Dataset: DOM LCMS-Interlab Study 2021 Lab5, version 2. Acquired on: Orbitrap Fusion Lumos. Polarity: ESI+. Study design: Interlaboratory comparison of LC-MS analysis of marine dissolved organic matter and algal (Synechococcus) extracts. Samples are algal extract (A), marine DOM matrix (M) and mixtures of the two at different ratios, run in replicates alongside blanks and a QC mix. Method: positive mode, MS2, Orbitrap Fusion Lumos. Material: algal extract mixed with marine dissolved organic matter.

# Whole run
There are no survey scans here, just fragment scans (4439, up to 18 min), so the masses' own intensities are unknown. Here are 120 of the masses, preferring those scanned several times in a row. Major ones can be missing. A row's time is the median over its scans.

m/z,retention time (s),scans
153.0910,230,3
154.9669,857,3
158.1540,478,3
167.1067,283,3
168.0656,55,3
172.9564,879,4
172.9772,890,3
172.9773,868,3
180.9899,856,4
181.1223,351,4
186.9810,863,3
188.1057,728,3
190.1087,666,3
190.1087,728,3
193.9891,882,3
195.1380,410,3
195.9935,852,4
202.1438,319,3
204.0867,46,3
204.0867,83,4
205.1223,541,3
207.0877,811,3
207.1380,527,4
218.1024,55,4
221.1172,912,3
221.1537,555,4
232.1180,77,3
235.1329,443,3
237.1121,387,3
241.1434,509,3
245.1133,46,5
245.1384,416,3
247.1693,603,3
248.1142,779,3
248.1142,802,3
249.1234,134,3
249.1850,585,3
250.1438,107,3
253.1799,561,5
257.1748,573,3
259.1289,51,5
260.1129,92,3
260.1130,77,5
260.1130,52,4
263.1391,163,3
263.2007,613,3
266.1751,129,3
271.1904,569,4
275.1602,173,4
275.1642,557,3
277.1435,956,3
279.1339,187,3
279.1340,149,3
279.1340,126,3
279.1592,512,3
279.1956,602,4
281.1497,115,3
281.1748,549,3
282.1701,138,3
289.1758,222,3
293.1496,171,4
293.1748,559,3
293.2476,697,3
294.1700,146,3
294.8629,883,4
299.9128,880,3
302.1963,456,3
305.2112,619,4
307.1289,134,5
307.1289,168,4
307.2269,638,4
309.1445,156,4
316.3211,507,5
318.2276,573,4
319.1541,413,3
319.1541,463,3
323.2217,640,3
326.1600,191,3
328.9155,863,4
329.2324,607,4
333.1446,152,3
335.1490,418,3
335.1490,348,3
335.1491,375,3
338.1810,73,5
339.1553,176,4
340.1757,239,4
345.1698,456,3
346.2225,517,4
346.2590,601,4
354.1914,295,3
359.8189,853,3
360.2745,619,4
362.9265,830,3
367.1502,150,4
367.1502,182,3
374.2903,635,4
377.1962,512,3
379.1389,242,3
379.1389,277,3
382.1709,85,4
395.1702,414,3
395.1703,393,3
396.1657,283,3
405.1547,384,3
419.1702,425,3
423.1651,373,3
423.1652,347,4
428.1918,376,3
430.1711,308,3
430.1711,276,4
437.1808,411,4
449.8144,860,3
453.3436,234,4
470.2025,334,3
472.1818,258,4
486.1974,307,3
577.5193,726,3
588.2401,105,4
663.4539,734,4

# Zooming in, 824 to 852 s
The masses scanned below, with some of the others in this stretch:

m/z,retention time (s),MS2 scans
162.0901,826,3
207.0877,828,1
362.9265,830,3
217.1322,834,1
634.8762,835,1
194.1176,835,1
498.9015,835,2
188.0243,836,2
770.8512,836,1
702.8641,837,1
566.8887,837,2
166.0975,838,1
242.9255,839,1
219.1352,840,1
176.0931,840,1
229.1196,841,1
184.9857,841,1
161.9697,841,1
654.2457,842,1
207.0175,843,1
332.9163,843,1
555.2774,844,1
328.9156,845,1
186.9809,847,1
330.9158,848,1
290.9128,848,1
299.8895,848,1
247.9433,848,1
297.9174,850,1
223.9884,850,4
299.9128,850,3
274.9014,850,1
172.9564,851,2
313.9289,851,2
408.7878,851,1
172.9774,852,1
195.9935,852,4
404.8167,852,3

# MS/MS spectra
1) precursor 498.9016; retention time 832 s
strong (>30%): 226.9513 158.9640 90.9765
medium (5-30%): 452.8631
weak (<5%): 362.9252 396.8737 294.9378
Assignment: Reads as salt cluster ion.

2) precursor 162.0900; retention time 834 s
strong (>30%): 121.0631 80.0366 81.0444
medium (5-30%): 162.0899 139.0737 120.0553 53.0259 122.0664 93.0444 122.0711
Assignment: Fragments with one fitting formula: 122.0711 C6H8N3+, 120.0553 C6H6N3+, 93.0444 C5H5N2+.

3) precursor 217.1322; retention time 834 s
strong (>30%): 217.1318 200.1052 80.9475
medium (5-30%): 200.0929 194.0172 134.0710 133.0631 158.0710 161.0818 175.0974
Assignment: Losses from the precursor: NH3 to 200.1052. Fragments with one fitting formula: 161.0818 C8H9N4+, 158.0710 C9H8N3+.

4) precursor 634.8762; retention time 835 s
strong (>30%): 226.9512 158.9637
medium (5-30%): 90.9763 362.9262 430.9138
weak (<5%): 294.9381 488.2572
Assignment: Reads as salt cluster ion.

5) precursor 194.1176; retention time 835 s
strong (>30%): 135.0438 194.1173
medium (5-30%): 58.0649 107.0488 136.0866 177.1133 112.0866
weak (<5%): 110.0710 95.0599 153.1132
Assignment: Ion C11H16NO2+, likely [M+H]+ of C11H15NO2; structure open. This scan alone may not settle the call.
Peak formulas, by exact mass: m/z 194.1173 C11H16NO2+ (precursor); m/z 135.0438 C8H7O2+ (loss of C3H9N); m/z 107.0488 C7H7O+ (loss of C4H9NO); m/z 58.0649 C3H8N+

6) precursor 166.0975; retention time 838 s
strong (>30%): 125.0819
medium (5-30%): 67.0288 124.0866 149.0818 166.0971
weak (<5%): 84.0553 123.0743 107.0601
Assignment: Ion formula probably C8H12N3O+. The call may need more than this one scan. Much of the strong signal is not assigned to this ion.

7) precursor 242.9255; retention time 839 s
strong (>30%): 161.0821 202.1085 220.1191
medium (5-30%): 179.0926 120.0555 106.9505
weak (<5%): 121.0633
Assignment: Not annotated.

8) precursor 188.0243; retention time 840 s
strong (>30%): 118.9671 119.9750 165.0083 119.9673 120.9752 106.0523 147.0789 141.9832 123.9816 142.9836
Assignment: Reads as inorganic or metal-containing ion.

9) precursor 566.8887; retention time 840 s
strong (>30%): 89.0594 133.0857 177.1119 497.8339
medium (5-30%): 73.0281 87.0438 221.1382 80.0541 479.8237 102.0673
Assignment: Reads as salt cluster ion. This scan alone may not settle the call.

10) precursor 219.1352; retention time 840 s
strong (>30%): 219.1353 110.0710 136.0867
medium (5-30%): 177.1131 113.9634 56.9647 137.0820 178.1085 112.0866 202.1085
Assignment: The ion is C10H15N6+. This scan alone may not settle the call.
Peak formulas, by exact mass: m/z 219.1353 C10H15N6+ (precursor); m/z 202.1085 C10H12N5+ (loss of NH3); m/z 178.1085 C8H12N5+ (loss of C2H3N); m/z 137.0820 C6H9N4+ (loss of C4H6N2); m/z 136.0867 C7H10N3+ (loss of C3H5N3); m/z 112.0866 C5H10N3+; m/z 110.0710 C5H8N3+

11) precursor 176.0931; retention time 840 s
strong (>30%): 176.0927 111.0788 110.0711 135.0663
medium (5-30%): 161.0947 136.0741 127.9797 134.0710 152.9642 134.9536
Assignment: Ion formula probably C8H10N5+.

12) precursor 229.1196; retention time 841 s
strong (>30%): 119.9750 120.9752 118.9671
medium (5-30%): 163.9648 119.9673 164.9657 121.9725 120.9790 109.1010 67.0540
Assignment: Fragments with one fitting formula: 109.1010 C8H13+, 67.0540 C5H7+.

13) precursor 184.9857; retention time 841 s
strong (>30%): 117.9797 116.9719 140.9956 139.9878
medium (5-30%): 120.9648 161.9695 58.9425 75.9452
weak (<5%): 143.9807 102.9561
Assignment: Reads as inorganic or metal-containing ion.

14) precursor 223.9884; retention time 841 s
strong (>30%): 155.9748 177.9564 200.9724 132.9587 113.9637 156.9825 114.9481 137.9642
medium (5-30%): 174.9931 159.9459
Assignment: Reads as inorganic or metal-containing ion.

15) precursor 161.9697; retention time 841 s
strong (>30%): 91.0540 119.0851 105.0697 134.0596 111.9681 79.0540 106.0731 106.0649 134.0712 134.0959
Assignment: No annotation.

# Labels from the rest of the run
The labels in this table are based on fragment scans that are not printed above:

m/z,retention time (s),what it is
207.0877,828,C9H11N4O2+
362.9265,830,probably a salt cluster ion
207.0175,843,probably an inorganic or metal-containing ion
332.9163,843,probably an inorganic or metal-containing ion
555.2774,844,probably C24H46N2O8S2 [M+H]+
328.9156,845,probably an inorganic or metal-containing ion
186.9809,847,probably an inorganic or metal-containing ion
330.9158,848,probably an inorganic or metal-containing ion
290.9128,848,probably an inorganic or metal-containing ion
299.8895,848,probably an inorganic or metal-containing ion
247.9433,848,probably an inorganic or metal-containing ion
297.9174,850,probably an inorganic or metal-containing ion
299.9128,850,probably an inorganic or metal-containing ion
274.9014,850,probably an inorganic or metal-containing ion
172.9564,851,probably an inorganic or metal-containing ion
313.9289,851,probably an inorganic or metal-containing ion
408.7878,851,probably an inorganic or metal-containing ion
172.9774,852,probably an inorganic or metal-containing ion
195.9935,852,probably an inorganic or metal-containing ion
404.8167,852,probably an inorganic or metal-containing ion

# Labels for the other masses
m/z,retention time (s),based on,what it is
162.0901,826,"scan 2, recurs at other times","unknown (perhaps background, or a peak's tail)"
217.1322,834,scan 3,unknown
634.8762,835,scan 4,probably a salt cluster ion
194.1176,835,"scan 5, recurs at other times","probably C11H15NO2 [M+H]+ (perhaps background, or a peak's tail)"
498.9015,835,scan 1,probably a salt cluster ion
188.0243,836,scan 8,probably an inorganic or metal-containing ion
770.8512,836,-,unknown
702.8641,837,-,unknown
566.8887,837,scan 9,probably a salt cluster ion
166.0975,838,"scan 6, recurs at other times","tentatively C8H12N3O+ (the spectrum may be mixed) (perhaps background, or a peak's tail)"
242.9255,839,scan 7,unknown
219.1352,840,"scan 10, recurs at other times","probably C10H15N6+ (perhaps background, or a peak's tail)"
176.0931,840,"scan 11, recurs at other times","tentatively C8H10N5+ (perhaps background, or a peak's tail)"
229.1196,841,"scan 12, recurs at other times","unknown (perhaps background, or a peak's tail)"
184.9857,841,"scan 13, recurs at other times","probably an inorganic or metal-containing ion (perhaps background, or a peak's tail)"
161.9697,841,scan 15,unknown
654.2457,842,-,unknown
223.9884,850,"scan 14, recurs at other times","probably an inorganic or metal-containing ion (perhaps background, or a peak's tail)"